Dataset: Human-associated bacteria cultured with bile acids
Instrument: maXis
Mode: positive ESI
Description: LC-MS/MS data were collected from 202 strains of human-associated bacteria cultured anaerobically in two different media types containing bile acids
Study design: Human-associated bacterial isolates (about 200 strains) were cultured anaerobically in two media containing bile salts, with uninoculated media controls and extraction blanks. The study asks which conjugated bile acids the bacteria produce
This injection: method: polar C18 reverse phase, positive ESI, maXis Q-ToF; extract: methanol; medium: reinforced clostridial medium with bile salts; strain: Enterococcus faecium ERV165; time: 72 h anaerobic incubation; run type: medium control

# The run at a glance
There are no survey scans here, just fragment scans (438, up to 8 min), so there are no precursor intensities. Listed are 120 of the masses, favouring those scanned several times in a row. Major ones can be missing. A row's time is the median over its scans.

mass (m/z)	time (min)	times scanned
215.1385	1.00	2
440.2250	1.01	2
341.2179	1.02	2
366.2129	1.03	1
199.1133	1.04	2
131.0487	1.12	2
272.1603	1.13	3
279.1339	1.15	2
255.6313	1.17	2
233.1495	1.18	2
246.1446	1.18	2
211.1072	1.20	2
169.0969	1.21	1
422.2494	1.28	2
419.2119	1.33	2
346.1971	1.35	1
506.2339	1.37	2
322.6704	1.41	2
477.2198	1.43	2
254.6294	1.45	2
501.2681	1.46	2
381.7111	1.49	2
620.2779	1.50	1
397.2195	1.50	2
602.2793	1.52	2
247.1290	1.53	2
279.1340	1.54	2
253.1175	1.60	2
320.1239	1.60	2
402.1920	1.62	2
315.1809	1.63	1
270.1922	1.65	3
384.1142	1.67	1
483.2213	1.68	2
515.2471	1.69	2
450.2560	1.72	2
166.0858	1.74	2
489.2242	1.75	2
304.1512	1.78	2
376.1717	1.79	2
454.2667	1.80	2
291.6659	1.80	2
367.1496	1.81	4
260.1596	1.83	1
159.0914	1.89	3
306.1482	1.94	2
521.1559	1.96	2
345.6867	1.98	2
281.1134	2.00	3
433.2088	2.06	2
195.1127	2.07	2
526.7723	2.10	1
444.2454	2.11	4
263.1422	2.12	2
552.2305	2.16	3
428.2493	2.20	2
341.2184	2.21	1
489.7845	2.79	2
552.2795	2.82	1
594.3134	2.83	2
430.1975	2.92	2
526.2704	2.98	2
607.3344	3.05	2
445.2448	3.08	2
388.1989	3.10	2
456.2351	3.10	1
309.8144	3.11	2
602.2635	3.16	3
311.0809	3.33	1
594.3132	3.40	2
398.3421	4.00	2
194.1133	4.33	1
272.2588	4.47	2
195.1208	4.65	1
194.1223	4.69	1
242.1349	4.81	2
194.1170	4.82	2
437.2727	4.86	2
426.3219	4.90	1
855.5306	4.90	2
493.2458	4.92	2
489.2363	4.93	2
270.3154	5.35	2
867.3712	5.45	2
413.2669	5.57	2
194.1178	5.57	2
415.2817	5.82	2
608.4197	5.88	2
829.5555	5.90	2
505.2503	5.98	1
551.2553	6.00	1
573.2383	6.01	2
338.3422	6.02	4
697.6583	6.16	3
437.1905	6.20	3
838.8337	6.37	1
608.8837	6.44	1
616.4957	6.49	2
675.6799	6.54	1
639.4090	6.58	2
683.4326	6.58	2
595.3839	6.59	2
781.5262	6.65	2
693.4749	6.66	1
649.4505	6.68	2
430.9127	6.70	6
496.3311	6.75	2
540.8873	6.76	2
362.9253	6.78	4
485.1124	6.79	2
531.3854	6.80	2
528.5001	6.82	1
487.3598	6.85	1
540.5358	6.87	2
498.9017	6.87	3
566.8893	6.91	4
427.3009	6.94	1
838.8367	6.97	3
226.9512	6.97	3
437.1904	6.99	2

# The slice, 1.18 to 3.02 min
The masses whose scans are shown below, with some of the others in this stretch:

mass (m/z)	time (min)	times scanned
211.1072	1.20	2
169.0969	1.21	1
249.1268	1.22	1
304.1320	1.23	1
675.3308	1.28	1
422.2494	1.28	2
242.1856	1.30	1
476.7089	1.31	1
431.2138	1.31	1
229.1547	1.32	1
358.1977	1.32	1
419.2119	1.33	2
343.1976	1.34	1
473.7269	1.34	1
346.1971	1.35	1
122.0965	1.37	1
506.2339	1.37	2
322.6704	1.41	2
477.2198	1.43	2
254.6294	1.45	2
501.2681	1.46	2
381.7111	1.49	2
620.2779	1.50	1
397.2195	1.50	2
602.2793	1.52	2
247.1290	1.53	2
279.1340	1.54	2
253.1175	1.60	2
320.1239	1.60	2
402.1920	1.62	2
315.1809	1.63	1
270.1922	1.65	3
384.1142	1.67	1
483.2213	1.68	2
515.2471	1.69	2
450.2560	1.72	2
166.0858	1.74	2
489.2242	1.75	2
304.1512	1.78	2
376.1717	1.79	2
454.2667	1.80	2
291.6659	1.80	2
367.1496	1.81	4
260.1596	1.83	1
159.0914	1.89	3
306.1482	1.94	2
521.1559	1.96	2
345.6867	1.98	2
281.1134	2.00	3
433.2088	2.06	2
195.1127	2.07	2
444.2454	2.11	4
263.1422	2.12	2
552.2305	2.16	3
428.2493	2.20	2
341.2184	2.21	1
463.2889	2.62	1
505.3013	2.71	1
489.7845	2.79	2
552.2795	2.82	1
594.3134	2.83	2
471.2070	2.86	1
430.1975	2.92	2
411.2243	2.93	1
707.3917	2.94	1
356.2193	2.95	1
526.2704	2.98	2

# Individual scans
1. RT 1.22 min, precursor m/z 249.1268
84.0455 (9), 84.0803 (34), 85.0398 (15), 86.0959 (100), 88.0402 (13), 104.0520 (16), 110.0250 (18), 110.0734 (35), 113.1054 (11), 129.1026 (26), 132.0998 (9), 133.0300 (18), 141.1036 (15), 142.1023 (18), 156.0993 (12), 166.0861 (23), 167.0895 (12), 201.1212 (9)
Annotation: Likely formula C10H20N2O3S ([M+H]+, ion C10H21N2O3S+). This scan alone may not settle the call.
Assigned peaks:
166.0861 C9H12NO2+
129.1026 C6H13N2O+
104.0520 C4H10NS+
86.0959 C5H12N+
85.0398 C3H5N2O+
84.0803 C5H10N+

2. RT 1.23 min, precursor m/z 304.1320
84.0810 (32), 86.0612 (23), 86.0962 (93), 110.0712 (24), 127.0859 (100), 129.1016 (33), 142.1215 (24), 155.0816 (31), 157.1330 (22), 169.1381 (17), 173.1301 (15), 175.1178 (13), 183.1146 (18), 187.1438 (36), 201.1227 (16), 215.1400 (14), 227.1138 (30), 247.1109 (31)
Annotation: Best ion formula, uncertain: C12H22N3O4S+. This scan alone may not settle the call.
Assigned peaks:
247.1109 C10H19N2O3S+ loss of C2H3NO
227.1138 C11H17NO4+•
201.1227 C9H17N2O3+
187.1438 C9H19N2O2+
157.1330 C8H17N2O+
155.0816 C7H11N2O2+
142.1215 C8H16NO+
129.1016 C6H13N2O+
127.0859 C6H11N2O+
110.0712 C5H8N3+
86.0962 C5H12N+
84.0810 C5H10N+
Chance of each structure for C12H21N3O4S [M+H]+:
Gly-Pro-Met, CSCCC(NC(=O)C1CCCN1C(=O)CN)C(=O)O (12%)
other (88%)

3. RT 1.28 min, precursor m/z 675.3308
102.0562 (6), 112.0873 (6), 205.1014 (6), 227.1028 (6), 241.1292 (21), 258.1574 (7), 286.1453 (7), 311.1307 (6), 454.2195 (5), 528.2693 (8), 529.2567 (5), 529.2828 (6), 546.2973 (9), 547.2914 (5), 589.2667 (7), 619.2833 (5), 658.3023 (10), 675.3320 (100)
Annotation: Likely formula C27H46N8O12 ([M+H]+, ion C27H47N8O12+). This scan alone may not settle the call.
Assigned peaks:
675.3320 C27H47N8O12+ precursor
658.3023 C27H44N7O12+ loss of NH3
589.2667 C25H41N4O12+ loss of C2H6N4
547.2914 C19H43N6O12+
529.2567 C17H37N8O11+
311.1307 C8H19N6O7+
241.1292 C10H17N4O3+
205.1014 C16H13+
112.0873 C5H10N3+
Chance of each structure for C27H46N8O12 [M+H]+:
CC(C)CC(NC(=O)C(CCC(=O)O)NC(=O)C(N)CCCN=C(N)N)C(=O)NC(CCC(=O)O)C(=O)NC(CCC(=O)O)C(=O)O (13%)
CCC(C)C(NC(=O)C(CCC(=O)O)NC(=O)C(N)CCCNC(=N)N)C(=O)NC(CCC(=O)O)C(=O)NC(CCC(=O)O)C(=O)O (in silico) (4%)
other (83%)

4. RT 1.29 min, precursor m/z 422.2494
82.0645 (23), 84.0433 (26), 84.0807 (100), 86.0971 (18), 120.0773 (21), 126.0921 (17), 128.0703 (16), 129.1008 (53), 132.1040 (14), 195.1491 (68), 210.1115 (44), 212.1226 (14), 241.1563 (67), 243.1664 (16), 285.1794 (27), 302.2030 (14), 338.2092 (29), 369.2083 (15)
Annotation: Likely formula C18H35N3O8 ([M+H]+, ion C18H36N3O8+). This scan alone may not settle the call.
Assigned peaks:
285.1794 C14H25N2O4+
241.1563 C15H19N3+•
212.1226 C6H18N3O5+
210.1115 C11H16NO3+
195.1491 C11H19N2O+
128.0703 C6H10NO2+
120.0773 C3H10N3O2+
86.0971 C5H12N+
84.0807 C5H10N+
84.0433 C4H6NO+
82.0645 C5H8N+

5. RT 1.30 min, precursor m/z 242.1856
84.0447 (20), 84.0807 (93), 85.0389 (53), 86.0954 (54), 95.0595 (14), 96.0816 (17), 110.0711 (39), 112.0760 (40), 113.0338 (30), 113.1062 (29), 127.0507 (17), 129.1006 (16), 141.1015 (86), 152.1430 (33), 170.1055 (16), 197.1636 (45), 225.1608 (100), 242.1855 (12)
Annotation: Likely formula C12H23N3O2 ([M+H]+, ion C12H24N3O2+). Likely class: Carboxylic acids and derivatives.
Assigned peaks:
242.1855 C12H24N3O2+ precursor
197.1636 C11H21N2O+ loss of CH3NO
152.1430 C10H18N+ loss of C2H6N2O2
141.1015 C7H13N2O+
127.0507 C5H7N2O2+
113.1062 C6H13N2+
113.0338 C4H5N2O2+
112.0760 C6H10NO+
110.0711 C5H8N3+
95.0595 C5H7N2+
86.0954 C5H12N+
85.0389 C3H5N2O+
84.0807 C5H10N+
84.0447 C4H6NO+
Chance of each structure for C12H23N3O2 [M+H]+:
3-(4-aminobutyl)-6-(2-methylpropyl)piperazine-2,5-dione, CC(C)CC1NC(=O)C(CCCCN)NC1=O (27%)
3-(4-aminobutyl)-6-[(2S)-butan-2-yl]piperazine-2,5-dione, CCC(C)C1NC(=O)C(CCCCN)NC1=O (in silico) (8%)
other (65%)

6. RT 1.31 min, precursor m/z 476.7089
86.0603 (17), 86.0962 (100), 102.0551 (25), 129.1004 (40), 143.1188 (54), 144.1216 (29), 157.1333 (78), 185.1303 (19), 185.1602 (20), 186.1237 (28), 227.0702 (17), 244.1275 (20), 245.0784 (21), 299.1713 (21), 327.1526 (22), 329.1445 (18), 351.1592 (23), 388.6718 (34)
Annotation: By mass alone: 157.1333 C8H17N2O+, 102.0551 C4H8NO2+, 86.0962 C5H12N+, 86.0603 C4H8NO+.

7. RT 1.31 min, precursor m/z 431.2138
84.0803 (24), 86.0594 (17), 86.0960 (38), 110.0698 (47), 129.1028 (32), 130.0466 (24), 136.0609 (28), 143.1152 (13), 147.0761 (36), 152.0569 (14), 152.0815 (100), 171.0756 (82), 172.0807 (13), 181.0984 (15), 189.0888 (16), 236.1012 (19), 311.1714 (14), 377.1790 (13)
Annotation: Best ion formula, uncertain: C18H31N4O8+. The call may need more than this one scan.
Assigned peaks:
377.1790 C18H25N4O5+ loss of 3 H2O
311.1714 C14H23N4O4+
236.1012 C11H14N3O3+
189.0888 C10H11N3O+•
171.0756 C7H11N2O3+
152.0815 C7H10N3O+
152.0569 C7H8N2O2+•
147.0761 C5H11N2O3+
136.0609 C4H10NO4+
129.1028 C6H13N2O+
86.0960 C5H12N+
86.0594 C4H8NO+
84.0803 C5H10N+

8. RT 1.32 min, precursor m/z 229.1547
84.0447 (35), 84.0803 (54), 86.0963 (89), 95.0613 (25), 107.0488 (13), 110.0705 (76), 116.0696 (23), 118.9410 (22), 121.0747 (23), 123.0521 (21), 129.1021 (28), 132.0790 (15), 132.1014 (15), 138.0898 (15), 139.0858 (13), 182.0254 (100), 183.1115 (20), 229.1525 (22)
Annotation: Ion formula C11H21N2O3+; adduct and structure open. This scan alone may not settle the call.

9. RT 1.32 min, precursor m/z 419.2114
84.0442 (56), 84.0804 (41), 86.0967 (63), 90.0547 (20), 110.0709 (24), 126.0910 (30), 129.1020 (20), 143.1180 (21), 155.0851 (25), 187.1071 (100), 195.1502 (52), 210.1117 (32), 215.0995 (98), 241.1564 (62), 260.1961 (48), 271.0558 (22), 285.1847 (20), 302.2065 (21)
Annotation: By mass alone: 155.0851 C12H11+, 143.1180 C7H15N2O+, 129.1020 C6H13N2O+, 90.0547 C3H8NO2+, 86.0967 C5H12N+, 84.0804 C5H10N+, 84.0442 C4H6NO+.

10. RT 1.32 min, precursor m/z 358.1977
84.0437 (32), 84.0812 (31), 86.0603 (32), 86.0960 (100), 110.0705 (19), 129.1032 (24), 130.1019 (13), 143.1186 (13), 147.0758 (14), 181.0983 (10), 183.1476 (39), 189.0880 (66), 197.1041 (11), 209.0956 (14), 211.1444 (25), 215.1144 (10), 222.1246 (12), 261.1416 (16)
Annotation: Best ion formula, uncertain: C16H28N3O6+. This scan alone may not settle the call.
Assigned peaks:
222.1246 C13H18O3+•
211.1444 C11H19N2O2+
209.0956 C15H13O+
197.1041 C10H15NO3+•
189.0880 C10H11N3O+•
183.1476 C10H19N2O+
147.0758 C5H11N2O3+
110.0705 C5H8N3+
86.0960 C5H12N+
86.0603 C4H8NO+
84.0812 C5H10N+
84.0437 C4H6NO+

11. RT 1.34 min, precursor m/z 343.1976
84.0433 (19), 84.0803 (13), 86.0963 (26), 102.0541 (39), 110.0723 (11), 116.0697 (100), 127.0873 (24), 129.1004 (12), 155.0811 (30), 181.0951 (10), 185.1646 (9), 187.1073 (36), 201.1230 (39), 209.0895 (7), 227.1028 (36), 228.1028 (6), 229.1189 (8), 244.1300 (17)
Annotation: Likely formula C15H26N4O5 ([M+H]+, ion C15H27N4O5+).
Assigned peaks:
229.1189 C10H17N2O4+
227.1028 C10H15N2O4+
201.1230 C9H17N2O3+
187.1073 C8H15N2O3+
185.1646 C10H21N2O+
155.0811 C7H11N2O2+
116.0697 C5H10NO2+
102.0541 C4H8NO2+
86.0963 C5H12N+
84.0803 C5H10N+
84.0433 C4H6NO+

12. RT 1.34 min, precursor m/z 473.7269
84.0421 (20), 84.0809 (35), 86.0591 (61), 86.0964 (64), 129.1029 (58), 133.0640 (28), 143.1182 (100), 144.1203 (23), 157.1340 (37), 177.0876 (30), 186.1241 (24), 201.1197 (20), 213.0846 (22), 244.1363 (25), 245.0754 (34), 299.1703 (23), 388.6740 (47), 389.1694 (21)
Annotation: By mass alone: 157.1340 C8H17N2O+, 143.1182 C7H15N2O+, 86.0964 C5H12N+, 86.0591 C4H8NO+, 84.0809 C5H10N+.

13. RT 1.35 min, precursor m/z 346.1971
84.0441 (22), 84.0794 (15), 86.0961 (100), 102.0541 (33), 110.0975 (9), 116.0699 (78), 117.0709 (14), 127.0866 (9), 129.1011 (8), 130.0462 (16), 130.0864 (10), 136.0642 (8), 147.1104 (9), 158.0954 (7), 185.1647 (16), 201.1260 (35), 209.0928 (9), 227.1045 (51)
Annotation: Likely formula C15H27N3O6 ([M+H]+, ion C15H28N3O6+).
Assigned peaks:
227.1045 C13H13N3O+•
201.1260 C14H17O+
185.1647 C10H21N2O+
158.0954 C11H12N+
130.0864 C6H12NO2+
129.1011 C6H13N2O+
127.0866 C6H11N2O+
116.0699 C5H10NO2+
102.0541 C4H8NO2+
86.0961 C5H12N+
84.0441 C4H6NO+

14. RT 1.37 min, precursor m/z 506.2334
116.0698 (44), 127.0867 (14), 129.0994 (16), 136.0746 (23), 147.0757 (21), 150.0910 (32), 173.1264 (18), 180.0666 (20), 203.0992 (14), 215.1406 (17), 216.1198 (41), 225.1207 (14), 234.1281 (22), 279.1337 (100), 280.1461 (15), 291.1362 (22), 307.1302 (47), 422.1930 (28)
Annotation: Best ion formula, uncertain: C21H36N3O11+. This scan alone may not settle the call.
Assigned peaks:
422.1930 C20H28N3O7+
280.1461 C19H20O2+•
279.1337 C14H19N2O4+
234.1281 C17H16N+
215.1406 C13H17N3+•
150.0910 C9H12NO+
147.0757 C5H11N2O3+
136.0746 C8H10NO+
127.0867 C6H11N2O+
116.0698 C5H10NO2+

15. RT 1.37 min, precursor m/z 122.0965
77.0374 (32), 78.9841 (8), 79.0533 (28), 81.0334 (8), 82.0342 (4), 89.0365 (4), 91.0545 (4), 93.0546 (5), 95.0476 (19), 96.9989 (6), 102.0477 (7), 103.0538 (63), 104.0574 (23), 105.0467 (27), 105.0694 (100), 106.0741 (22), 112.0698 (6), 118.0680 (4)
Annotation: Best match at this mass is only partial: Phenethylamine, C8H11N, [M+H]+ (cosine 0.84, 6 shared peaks). Ranked ion formulas (unconfirmed): C8H12N+ 0.67. Assuming C8H12N+: assigned ions: 105.0694 C8H9+, 91.0545 C7H7+, 79.0533 C6H7+, 77.0374 C6H5+. Neutral losses: NH3 to 105.0694, C2H7N to 77.0374.

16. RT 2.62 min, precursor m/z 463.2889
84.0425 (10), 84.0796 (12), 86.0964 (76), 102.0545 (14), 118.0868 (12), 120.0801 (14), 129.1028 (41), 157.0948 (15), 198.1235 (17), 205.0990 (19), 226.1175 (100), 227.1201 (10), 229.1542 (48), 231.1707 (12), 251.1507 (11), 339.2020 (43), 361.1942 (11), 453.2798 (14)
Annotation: By mass alone: 129.1028 C6H13N2O+, 120.0801 C8H10N+, 118.0868 C5H12NO2+, 102.0545 C4H8NO2+, 86.0964 C5H12N+, 84.0796 C5H10N+.

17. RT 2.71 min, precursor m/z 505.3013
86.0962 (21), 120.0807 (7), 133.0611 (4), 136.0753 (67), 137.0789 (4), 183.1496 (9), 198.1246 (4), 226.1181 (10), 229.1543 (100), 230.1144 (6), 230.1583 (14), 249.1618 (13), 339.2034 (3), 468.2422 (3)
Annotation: Likely formula C26H40N4O6 ([M+H]+, ion C26H41N4O6+).
Assigned peaks:
249.1618 C19H21+
229.1543 C11H21N2O3+
226.1181 C10H16N3O3+
183.1496 C10H19N2O+
136.0753 C8H10NO+
120.0807 C8H10N+
86.0962 C5H12N+

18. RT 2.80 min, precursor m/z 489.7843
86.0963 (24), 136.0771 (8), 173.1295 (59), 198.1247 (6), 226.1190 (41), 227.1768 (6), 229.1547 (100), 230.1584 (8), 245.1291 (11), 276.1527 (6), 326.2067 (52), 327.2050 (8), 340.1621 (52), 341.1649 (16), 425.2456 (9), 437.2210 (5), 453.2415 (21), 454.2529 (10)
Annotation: By mass alone: 86.0963 C5H12N+.

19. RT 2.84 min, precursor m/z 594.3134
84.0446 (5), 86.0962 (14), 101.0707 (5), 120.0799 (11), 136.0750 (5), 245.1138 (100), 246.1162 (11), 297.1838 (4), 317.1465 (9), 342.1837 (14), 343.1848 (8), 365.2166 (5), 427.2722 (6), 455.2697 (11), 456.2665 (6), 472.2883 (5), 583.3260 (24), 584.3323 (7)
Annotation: By mass alone: 120.0799 C8H10N+, 86.0962 C5H12N+, 84.0446 C4H6NO+.

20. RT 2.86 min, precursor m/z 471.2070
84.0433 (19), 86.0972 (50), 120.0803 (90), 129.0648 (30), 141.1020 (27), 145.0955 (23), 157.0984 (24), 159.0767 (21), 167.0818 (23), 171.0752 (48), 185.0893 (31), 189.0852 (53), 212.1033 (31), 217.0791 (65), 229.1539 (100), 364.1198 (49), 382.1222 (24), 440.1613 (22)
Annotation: By mass alone: 171.0752 C7H11N2O3+, 141.1020 C7H13N2O+, 129.0648 C5H9N2O2+, 120.0803 C8H10N+, 84.0433 C4H6NO+.

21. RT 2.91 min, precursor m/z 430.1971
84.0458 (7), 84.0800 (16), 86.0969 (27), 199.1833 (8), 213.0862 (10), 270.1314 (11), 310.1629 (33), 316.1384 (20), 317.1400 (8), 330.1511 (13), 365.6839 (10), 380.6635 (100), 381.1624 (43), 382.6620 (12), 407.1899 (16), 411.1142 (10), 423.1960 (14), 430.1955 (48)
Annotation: By mass alone: 86.0969 C5H12N+, 84.0800 C5H10N+.

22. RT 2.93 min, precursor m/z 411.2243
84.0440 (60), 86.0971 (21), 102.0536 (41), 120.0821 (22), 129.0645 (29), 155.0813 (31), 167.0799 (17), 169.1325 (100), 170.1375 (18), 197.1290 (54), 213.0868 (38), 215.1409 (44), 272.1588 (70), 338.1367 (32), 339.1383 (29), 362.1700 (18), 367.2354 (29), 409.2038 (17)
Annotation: Best ion formula, uncertain: C19H31N4O6+. This scan alone may not settle the call.
Assigned peaks:
362.1700 C18H24N3O5+
272.1588 C12H22N3O4+
215.1409 C13H17N3+•
213.0868 C9H13N2O4+
197.1290 C10H17N2O2+
169.1325 C9H17N2O+
155.0813 C7H11N2O2+
86.0971 C5H12N+
84.0440 C4H6NO+

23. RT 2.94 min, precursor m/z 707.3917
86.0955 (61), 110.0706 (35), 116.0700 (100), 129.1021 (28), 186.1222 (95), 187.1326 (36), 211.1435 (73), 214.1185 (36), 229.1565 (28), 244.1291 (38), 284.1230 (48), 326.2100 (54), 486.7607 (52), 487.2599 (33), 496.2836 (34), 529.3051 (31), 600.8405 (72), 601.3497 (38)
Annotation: By mass alone: 129.1021 C6H13N2O+, 116.0700 C5H10NO2+, 110.0706 C5H8N3+, 86.0955 C5H12N+.

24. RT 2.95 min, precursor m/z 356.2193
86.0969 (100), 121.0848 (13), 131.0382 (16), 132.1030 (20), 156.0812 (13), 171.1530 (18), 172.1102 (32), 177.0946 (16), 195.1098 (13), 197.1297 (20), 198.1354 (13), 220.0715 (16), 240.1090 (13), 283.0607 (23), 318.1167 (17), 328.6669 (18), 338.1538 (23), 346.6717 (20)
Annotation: Best ion formula, uncertain: C17H30N3O5+. This scan alone may not settle the call.

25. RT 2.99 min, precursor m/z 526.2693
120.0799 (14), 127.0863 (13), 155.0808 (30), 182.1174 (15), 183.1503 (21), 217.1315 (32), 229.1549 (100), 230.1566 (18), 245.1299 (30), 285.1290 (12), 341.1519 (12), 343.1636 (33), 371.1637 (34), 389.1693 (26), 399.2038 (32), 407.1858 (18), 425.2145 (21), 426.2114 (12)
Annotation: By mass alone: 120.0799 C8H10N+.

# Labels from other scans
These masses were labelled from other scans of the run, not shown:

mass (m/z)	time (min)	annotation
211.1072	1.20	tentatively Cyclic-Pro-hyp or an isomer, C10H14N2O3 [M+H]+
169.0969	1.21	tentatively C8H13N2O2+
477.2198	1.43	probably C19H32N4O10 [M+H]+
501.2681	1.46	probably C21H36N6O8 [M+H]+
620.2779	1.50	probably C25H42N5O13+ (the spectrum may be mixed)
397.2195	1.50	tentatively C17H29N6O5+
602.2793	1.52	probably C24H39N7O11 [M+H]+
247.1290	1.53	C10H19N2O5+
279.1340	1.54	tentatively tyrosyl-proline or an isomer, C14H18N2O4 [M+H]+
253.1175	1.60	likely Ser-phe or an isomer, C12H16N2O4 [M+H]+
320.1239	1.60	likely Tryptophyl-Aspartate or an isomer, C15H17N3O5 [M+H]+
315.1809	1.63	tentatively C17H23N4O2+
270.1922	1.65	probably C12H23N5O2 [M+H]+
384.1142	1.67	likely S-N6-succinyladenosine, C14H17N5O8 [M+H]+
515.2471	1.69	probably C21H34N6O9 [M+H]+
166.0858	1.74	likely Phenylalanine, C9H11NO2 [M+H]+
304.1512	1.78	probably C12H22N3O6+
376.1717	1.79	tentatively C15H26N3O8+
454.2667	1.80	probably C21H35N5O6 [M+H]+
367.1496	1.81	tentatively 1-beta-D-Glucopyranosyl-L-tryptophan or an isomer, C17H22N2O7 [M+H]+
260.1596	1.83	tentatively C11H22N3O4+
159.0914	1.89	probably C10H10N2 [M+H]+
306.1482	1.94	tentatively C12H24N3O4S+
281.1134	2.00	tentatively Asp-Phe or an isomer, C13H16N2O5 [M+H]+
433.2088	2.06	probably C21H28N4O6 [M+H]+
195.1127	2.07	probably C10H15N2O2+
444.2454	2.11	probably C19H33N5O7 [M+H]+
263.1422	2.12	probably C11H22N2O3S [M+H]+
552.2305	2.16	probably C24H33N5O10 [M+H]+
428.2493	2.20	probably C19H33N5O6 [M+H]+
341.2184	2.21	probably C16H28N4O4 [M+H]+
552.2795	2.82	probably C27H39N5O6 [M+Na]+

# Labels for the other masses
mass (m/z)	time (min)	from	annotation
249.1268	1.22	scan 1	probably C10H20N2O3S [M+H]+
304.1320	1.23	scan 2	tentatively C12H22N3O4S+
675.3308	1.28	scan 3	probably C27H46N8O12 [M+H]+
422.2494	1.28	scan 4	probably C18H35N3O8 [M+H]+
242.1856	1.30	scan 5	probably C12H23N3O2 [M+H]+
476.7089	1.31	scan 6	not assigned
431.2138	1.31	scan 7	tentatively C18H31N4O8+
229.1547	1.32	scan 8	probably C11H21N2O3+
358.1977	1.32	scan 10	tentatively C16H28N3O6+
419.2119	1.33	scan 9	not assigned
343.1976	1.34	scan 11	probably C15H26N4O5 [M+H]+
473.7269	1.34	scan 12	not assigned
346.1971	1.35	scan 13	probably C15H27N3O6 [M+H]+
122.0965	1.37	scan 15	not assigned
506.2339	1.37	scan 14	tentatively C21H36N3O11+
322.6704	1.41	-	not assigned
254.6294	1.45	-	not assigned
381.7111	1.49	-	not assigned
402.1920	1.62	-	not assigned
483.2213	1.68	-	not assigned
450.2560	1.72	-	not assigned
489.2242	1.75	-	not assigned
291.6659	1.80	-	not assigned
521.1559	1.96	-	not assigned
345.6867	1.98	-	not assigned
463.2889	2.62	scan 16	not assigned
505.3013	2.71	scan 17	probably C26H40N4O6 [M+H]+
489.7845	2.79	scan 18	not assigned
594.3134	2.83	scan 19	not assigned
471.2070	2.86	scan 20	not assigned
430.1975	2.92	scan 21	not assigned
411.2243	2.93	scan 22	tentatively C19H31N4O6+
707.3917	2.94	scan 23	not assigned
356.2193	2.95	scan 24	tentatively C17H30N3O5+
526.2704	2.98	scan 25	not assigned